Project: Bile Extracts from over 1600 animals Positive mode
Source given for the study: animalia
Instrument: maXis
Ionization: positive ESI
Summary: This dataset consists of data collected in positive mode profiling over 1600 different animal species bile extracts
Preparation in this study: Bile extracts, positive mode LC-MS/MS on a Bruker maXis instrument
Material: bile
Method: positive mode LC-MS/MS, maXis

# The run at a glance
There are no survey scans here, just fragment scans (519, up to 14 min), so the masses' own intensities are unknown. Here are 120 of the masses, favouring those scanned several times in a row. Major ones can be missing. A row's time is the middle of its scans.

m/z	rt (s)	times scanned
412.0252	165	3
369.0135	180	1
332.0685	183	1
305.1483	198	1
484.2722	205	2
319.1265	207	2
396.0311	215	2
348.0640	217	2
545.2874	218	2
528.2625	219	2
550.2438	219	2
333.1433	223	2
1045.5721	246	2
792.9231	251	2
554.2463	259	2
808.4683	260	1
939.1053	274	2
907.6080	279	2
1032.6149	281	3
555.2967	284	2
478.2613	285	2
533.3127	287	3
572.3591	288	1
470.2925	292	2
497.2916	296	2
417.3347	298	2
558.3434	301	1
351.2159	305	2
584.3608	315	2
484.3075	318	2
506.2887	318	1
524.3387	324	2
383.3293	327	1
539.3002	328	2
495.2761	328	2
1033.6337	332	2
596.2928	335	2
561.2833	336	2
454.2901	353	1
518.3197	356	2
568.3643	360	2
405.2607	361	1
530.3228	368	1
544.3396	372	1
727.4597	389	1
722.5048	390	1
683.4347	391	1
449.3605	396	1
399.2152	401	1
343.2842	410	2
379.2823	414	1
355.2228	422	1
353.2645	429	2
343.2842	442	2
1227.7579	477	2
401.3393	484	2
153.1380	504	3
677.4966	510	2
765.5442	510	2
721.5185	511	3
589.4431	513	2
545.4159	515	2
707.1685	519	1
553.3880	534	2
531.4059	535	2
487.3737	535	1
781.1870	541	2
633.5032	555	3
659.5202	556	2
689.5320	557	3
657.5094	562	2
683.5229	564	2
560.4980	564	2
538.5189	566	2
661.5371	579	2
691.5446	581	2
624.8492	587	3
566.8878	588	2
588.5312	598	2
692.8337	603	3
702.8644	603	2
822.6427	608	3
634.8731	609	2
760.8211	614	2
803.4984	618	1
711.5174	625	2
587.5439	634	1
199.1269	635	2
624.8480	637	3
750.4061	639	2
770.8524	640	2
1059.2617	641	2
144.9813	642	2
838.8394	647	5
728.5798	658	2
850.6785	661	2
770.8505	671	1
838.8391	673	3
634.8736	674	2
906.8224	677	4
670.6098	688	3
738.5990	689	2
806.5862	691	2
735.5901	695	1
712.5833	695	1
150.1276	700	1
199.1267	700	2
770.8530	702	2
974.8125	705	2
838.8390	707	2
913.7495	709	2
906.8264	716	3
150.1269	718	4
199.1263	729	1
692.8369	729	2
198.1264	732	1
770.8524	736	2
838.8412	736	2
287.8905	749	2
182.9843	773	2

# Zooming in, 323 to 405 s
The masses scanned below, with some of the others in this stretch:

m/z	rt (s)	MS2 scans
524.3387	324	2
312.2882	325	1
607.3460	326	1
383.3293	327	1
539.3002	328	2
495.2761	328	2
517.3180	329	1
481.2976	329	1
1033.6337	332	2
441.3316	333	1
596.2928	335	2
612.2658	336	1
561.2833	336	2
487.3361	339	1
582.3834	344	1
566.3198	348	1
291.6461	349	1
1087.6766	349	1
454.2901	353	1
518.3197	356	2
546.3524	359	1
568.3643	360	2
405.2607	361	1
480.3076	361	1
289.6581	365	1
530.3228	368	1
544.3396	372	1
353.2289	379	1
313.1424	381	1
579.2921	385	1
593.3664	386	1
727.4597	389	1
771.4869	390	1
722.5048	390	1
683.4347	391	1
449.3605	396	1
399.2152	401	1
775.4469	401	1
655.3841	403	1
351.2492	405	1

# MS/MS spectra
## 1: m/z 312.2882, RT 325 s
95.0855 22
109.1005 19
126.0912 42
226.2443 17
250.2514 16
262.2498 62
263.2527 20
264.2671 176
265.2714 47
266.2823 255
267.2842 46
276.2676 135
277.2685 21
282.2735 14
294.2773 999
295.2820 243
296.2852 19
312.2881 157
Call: Likely formula C19H37NO2 ([M+H]+, ion C19H38NO2+). Confidence 0.70.
Annotated peaks:
- 312.2881 precursor
- 294.2773 C19H36NO+ (loss of H2O)
- 276.2676 C19H34N+ (loss of 2 H2O)
- 266.2823 C18H36N+ (loss of CH2O2)
- 264.2671 C18H34N+ (loss of CH4O2)
- 262.2498 C18H32N+
- 126.0912 C7H12NO+

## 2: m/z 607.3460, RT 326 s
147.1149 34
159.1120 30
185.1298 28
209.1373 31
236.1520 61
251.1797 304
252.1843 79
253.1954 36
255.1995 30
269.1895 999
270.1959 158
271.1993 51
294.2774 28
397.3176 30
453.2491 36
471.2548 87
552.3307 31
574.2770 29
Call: Ion formula probably C33H51O10+. Confidence 0.54.
Annotated peaks:
- 471.2548 C24H39O9+
- 269.1895 C19H25O+
- 251.1797 C19H23+
Ranked candidates for C33H50O10 [M+H]+:
- 0.10 C=C1COC2(CC1O)OC1CC3C4CC=C5CC(OC6OC(CO)C(O)C(O)C6O)CC(O)C5(C)C4CCC3(C)C1C2C
- 0.90 not listed

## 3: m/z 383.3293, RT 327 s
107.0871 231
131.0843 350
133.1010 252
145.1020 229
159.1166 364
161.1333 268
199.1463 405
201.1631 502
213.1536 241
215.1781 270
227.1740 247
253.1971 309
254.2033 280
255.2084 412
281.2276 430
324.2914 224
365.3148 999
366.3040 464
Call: Ion formula probably C27H43O+. Confidence 0.84.
Annotated peaks:
- 281.2276 C21H29+
- 255.2084 C19H27+
- 253.1971 C19H25+
- 215.1781 C16H23+
- 201.1631 C15H21+
- 199.1463 C15H19+
- 161.1333 C12H17+
- 159.1166 C12H15+
- 145.1020 C11H13+
- 133.1010 C10H13+
- 131.0843 C10H11+
- 107.0871 C8H11+
Ranked candidates for C27H42O [M+H]+:
- 0.27 7-dehydrodesmosterol, CC(C)=CCCC(C)C1CCC2C3=CC=C4CC(O)CCC4(C)C3CCC21C
- 0.04 C=C(C)CC=CC(C)C1CCC2C3CC=C4CC(O)CCC4(C)C3CCC12C
- 0.04 5,7,22-Cholestatrien-3beta-ol, CC(C)CC=CC(C)C1CCC2C3=CC=C4CC(O)CCC4(C)C3CCC21C
- 0.65 not listed

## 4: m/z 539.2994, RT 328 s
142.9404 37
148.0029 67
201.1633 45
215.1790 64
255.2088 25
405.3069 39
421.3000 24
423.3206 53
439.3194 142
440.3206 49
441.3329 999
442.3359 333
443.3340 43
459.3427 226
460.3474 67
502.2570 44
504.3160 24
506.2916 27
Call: Likely formula C27H48O7S ([M+Na]+, ion C27H48NaO7S+). Confidence 0.95. Class: Steroids and steroid derivatives.
Annotated peaks:
- 459.3427 C27H48NaO4+ (loss of SO3)
- 441.3329 C27H46NaO3+ (loss of H2O4S)
Ranked candidates for C27H48O7S [M+Na]+:
- 0.07 CC(CO)CCCC(C)C1CCC2C3C(O)CC4C(O)C(OS(=O)(=O)O)CCC4(C)C3CCC12C
- 0.07 CC(C)C(CCC(C)C1CC(O)C2C3CC(O)C4CC(O)CCC4(C)C3CCC12C)OS(=O)(=O)O
- 0.86 not listed

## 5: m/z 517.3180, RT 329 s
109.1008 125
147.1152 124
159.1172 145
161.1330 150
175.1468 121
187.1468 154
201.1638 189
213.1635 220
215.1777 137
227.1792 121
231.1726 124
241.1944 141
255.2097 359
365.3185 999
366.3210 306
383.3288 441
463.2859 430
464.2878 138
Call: Appears at about the same time as scan 4, and the two masses fit one molecule, C27H48O7S, as [M+Na]+ there and [M+H]+ here. That would make the ion C27H49O7S+.
Annotated peaks:
- 463.2859 C27H43O4S+ (loss of 3 H2O)
- 255.2097 C19H27+
- 241.1944 C18H25+
- 227.1792 C17H23+
- 215.1777 C16H23+
- 213.1635 C16H21+
- 201.1638 C15H21+
- 187.1468 C14H19+
- 175.1468 C13H19+
- 161.1330 C12H17+
- 159.1172 C12H15+
- 147.1152 C11H15+
- 109.1008 C8H13+

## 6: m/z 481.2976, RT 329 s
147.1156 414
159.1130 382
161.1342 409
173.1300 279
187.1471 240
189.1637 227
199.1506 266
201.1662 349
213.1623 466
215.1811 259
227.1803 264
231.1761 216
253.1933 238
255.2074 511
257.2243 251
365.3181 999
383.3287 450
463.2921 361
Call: Likely formula C27H48O7S ([M+H-2H2O]+, ion C27H45O5S+). Confidence 0.77. Class: Steroids and steroid derivatives. A better scan would help confirm this.
Annotated peaks:
- 463.2921 C27H43O4S+ (loss of H2O)
- 383.3287 C27H43O+ (loss of H2O4S)
- 257.2243 C19H29+
- 253.1933 C19H25+
- 213.1623 C16H21+
- 201.1662 C12H25S+
- 199.1506 C12H23S+
- 189.1637 C14H21+
- 187.1471 C14H19+
- 161.1342 C9H21S+
- 147.1156 C11H15+

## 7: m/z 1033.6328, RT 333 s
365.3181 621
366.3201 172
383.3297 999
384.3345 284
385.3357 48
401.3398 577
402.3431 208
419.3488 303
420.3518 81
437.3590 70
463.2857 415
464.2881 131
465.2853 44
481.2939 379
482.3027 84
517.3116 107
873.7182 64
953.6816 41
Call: Appears at about the same time as scan 6, and together they fit one molecule, C27H48O7S, as [M+H-2H2O]+ there and [2M+H]+ here. The ion is then C54H97O14S2+.
Annotated peaks:
- 953.6816 C54H97O11S+ (loss of SO3)
- 437.3590 C27H49O4+
- 419.3488 C27H47O3+
- 365.3181 C27H41+

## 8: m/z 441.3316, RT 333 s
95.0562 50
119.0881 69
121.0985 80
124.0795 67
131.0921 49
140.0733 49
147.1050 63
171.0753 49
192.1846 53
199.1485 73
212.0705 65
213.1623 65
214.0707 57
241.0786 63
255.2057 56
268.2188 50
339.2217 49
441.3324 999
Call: Ion formula probably C29H45O3+. A better scan would help confirm this.

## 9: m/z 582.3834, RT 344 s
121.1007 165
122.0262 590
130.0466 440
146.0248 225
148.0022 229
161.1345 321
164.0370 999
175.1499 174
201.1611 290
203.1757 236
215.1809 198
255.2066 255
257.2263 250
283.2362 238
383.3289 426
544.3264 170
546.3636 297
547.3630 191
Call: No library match. No confident formula. Precursor loses 2 H2O to 546.3636.

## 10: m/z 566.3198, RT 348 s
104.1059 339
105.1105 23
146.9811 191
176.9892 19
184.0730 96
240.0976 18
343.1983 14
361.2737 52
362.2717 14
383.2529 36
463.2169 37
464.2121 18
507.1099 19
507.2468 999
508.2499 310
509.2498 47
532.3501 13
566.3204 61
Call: The ion is C28H50NNaO7P+. Confidence 0.99. Class: Glycerophospholipids.
Annotated peaks:
- 566.3204 precursor
- 507.2468 C25H41NaO7P+ (loss of C3H9N)
- 146.9811 C2H5NaO4P+
- 104.1059 C5H14NO+

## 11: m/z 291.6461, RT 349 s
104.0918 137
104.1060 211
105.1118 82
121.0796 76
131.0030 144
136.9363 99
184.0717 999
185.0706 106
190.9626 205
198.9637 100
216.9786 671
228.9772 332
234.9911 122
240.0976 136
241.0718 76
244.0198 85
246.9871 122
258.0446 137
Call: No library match. No confident formula.

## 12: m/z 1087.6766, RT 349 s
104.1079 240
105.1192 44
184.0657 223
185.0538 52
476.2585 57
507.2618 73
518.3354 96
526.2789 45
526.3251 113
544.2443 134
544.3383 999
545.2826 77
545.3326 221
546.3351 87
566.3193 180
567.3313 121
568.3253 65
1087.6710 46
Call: The ion is C56H101N2O14P2+. A better scan would help confirm this. Some main peaks are unassigned, so the spectrum may be mixed.

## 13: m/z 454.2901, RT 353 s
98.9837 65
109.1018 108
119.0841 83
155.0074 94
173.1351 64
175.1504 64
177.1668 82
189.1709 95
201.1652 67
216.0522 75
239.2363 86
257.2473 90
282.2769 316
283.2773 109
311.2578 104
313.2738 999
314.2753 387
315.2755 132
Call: [M+H]+ of LPE 16:0, C21H44NO7P (rule-based lipid annotation).
Annotated peaks:
- 313.2738 C19H37O3+
- 311.2578 C19H35O3+
- 282.2769 C18H36NO+
- 257.2473 C16H33O2+
- 239.2363 C16H31O+
- 201.1652 C15H21+
- 119.0841 C9H11+
- 109.1018 C8H13+
- 98.9837 H4O4P+

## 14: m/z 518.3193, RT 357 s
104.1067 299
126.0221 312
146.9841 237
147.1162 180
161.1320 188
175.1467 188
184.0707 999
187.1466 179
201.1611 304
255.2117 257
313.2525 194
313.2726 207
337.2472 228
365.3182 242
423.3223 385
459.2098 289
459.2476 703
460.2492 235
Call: The ion is C24H50NNaO7P+. Confidence 0.98. Class: Glycerophospholipids. A better scan would help confirm this.
Annotated peaks:
- 459.2476 C21H41NaO7P+ (loss of C3H9N)
- 423.3223 C22H48O5P+ (loss of C2H2NNaO2)
- 365.3182 C20H46O3P+
- 313.2726 C19H37O3+
- 313.2525 C22H33O+
- 255.2117 C19H27+
- 161.1320 C12H17+
- 147.1162 C11H15+
- 146.9841 C4H4O4P+
- 104.1067 C5H14NO+

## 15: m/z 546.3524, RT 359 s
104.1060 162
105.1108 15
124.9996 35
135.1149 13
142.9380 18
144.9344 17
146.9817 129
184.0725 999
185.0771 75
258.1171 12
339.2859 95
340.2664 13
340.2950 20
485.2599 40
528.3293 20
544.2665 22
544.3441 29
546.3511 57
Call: Likely the lipid LPC 20:3 (C28H52NO7P, [M+H]+). Confidence 0.71.
Annotated peaks:
- 339.2859 C21H39O3+
- 184.0725 C5H15NO4P+
- 104.1060 C5H14NO+

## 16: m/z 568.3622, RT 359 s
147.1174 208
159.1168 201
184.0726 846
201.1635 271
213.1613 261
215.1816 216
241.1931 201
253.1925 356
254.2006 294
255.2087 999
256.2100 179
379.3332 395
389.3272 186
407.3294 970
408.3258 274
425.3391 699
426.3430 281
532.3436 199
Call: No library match. Candidate ion formulas, none certain: C31H54NO6S+, score 0.20. Precursor loses 2 H2O to 532.3436.

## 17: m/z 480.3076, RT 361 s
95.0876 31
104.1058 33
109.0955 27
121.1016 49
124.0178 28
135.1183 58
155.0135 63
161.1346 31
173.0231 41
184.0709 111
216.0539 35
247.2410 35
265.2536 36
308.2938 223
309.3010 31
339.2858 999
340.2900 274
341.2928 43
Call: The ion is C23H47NO7P+. Confidence 0.97. Class: Glycerophospholipids. A better scan would help confirm this.
Annotated peaks:
- 339.2858 C21H39O3+
- 308.2938 C20H38NO+
- 135.1183 C10H15+
- 121.1016 C9H13+

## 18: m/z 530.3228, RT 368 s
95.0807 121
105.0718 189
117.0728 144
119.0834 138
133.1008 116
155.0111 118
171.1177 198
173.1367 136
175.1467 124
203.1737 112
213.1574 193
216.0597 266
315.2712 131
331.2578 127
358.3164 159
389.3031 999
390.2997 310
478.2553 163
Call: The ion is C27H49NO7P+. Confidence 0.99. Class: Glycerophospholipids.
Annotated peaks:
- 390.2997 C24H40NO3+
- 389.3031 C25H41O3+
- 315.2712 C22H35O+
- 175.1467 C13H19+
- 171.1177 C13H15+
- 133.1008 C10H13+

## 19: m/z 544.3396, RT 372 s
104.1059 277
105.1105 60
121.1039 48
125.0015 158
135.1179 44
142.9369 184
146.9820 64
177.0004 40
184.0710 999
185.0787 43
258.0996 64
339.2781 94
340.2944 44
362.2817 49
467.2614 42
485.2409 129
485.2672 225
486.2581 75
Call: Tentatively the lipid LPC 20:4 (C28H50NO7P, [M+H]+). Confidence 0.59.
Annotated peaks:
- 486.2581 C24H41NO7P+ (loss of C4H10)
- 485.2672 C25H42O7P+ (loss of C3H9N)
- 185.0787 C9H13O4+
- 184.0710 C5H15NO4P+
- 135.1179 C10H15+
- 104.1059 C5H14NO+

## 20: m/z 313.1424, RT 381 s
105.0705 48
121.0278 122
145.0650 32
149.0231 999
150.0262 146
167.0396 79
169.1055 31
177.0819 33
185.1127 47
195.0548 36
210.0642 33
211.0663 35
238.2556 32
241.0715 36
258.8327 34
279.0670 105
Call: [M+H]+ of C19H20O4; a weak lead is Benzyl butyl phthalate, CCCCOC(=O)c1ccccc1C(=O)OCc1ccccc1 or something close to it. Confidence 0.56.
Annotated peaks:
- 149.0231 C8H5O3+
- 121.0278 C7H5O2+
- 105.0705 C8H9+
Ranked candidates for C19H20O4 [M+H]+:
- 0.23 Benzyl butyl phthalate, CCCCOC(=O)c1ccccc1C(=O)OCc1ccccc1
- 0.77 not listed

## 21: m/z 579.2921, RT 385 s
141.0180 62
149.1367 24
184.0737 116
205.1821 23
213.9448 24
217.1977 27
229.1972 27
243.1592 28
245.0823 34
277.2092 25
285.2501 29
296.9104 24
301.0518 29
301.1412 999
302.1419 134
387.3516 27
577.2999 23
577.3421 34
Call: Ion formula probably C32H44NaO8+. Confidence 0.86.
Annotated peaks:
- 141.0180 C6H5O4+

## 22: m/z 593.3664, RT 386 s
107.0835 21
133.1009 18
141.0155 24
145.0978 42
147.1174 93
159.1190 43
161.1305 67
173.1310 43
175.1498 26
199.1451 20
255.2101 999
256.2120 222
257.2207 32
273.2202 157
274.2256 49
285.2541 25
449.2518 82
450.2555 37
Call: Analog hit: Timosaponin a1 | CC1CCC2(OC1)OC1CC3C4CCC5CC(OC6OC(CO)C(O)C(O)C6O)CCC5(C)C4CCC3(C)C1C2C | [M+H]+ | delta +13.9793 | +O -H2. Ion C33H53O9+, neutral C33H52O9. The formula is firmer than the structure.
Annotated peaks:
- 449.2518 C25H37O7+
- 285.2541 C21H33+
- 273.2202 C19H29O+
- 255.2101 C19H27+
- 173.1310 C13H17+
- 161.1305 C12H17+
- 147.1174 C11H15+
- 133.1009 C10H13+
- 107.0835 C8H11+

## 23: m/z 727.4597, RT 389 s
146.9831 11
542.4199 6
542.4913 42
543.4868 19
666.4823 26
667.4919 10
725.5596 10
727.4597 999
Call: Ion formula probably C37H68NaO12+. This ion alone may not settle the call.

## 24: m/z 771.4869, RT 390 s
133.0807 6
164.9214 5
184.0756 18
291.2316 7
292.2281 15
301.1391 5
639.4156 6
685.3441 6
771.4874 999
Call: Tentatively the lipid PS 34:5 (C40H68NO10P, [M+NH4]+). Confidence 0.59.
Annotated peaks:
- 771.4874 precursor
- 292.2281 C18H30NO2+
- 291.2316 C19H31O2+
- 184.0756 C12H10NO+

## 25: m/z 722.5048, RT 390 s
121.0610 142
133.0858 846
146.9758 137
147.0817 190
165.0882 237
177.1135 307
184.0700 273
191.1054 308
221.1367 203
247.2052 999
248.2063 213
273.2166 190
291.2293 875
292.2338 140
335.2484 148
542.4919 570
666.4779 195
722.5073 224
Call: The ion is C37H72NO12+. Confidence 0.97.
Annotated peaks:
- 722.5073 precursor
- 666.4779 C34H68NO11+ (loss of C3H4O)
- 542.4919 C36H64NO2+
- 291.2293 C19H31O2+
- 247.2052 C17H27O+
- 221.1367 C10H21O5+
- 191.1054 C12H15O2+
- 177.1135 C8H17O4+
- 147.0817 C10H11O+
- 133.0858 C6H13O3+

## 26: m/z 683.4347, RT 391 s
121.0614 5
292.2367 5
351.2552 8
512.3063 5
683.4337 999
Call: Likely formula C35H64O11 ([M+Na]+, ion C35H64NaO11+). This ion alone may not settle the call. Confidence 0.74.
Annotated peaks:
- 683.4337 precursor
- 351.2552 C21H35O4+
- 121.0614 C6H10NaO+

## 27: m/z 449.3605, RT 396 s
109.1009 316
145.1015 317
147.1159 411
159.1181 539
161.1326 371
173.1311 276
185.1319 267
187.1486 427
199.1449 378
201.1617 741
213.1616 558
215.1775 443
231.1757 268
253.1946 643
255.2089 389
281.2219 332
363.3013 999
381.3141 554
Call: Level 3: related to the [M+H-H2O]+ ion of 5beta-Bufol, CC(CCCC(C)(O)CO)C1CCC2C3C(O)CC4CC(O)CCC4(C)C3CC(O)C12C, with +CH2 (+14.0157 Da). That gives C28H49O4+. The scaffold is a hypothesis.
Annotated peaks:
- 381.3141 C27H41O+
- 363.3013 C27H39+
- 215.1775 C16H23+
- 213.1616 C16H21+
- 201.1617 C15H21+
- 187.1486 C14H19+
- 185.1319 C14H17+
- 173.1311 C13H17+
- 161.1326 C12H17+
- 159.1181 C12H15+
- 147.1159 C11H15+
- 145.1015 C11H13+
- 109.1009 C8H13+

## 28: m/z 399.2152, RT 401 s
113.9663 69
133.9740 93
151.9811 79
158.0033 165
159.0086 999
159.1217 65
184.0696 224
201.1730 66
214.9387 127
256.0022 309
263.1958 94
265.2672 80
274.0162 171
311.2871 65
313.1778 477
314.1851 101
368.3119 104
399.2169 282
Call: Ion formula probably C19H36NaO5S+. A better scan would help confirm this. Confidence 0.69.
Annotated peaks:
- 399.2169 precursor
- 263.1958 C15H28NaO2+
- 159.1217 C9H19S+

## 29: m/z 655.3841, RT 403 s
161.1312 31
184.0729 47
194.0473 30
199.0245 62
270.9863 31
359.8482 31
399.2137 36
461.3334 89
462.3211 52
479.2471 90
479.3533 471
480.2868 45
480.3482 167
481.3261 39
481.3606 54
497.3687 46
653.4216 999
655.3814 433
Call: Ion formula probably C36H56NaO9+. A better scan would help confirm this.

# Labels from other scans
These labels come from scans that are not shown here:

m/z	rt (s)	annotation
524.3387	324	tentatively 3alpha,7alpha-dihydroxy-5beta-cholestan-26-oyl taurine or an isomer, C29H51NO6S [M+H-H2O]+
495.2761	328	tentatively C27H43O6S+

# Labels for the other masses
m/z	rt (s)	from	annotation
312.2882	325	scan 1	probably C19H37NO2 [M+H]+
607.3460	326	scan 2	tentatively C33H51O10+
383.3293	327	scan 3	tentatively C27H43O+
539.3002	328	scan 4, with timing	probably [M+Na]+ of the molecule that gives 517.3180 (C27H48O7S)
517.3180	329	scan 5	probably C27H48O7S [M+H]+
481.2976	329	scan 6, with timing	probably [M+H-2H2O]+ of the molecule that gives 517.3180 (C27H48O7S)
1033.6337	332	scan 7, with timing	probably [2M+H]+ of the molecule that gives 517.3180 (C27H48O7S)
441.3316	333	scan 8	tentatively C29H45O3+
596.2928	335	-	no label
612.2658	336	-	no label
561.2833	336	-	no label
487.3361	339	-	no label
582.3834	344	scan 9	no label
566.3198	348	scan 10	C28H50NNaO7P+
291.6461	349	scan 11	no label
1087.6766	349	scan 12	probably C56H101N2O14P2+ (the spectrum may be mixed)
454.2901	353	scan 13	LPE 16:0, C21H44NO7P [M+H]+
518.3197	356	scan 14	probably C24H50NNaO7P+
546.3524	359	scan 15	likely LPC 20:3, C28H52NO7P [M+H]+
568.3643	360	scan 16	no label
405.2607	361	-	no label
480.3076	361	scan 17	probably C23H47NO7P+
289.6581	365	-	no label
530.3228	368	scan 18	C27H49NO7P+
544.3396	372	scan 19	tentatively LPC 20:4, C28H50NO7P [M+H]+
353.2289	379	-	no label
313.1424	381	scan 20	tentatively Benzyl butyl phthalate or an isomer, C19H20O4 [M+H]+, usually a lab contaminant
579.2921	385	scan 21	tentatively C32H44NaO8+
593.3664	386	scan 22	probably C33H52O9 [M+H]+
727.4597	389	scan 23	tentatively C37H68NaO12+
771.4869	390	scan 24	tentatively PS 34:5, C40H68NO10P [M+NH4]+
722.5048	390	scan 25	C37H72NO12+
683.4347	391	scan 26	probably C35H64O11 [M+Na]+
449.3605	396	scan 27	C28H49O4+
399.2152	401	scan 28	tentatively C19H36NaO5S+
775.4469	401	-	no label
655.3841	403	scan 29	tentatively C36H56NaO9+
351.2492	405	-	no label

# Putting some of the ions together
- At 329 s, 4 masses probably come from one molecule, C27H48O7S: 517.3180 [M+H]+, 539.3002 [M+Na]+, 481.2976 [M+H-2H2O]+ and 1033.6337 [2M+H]+.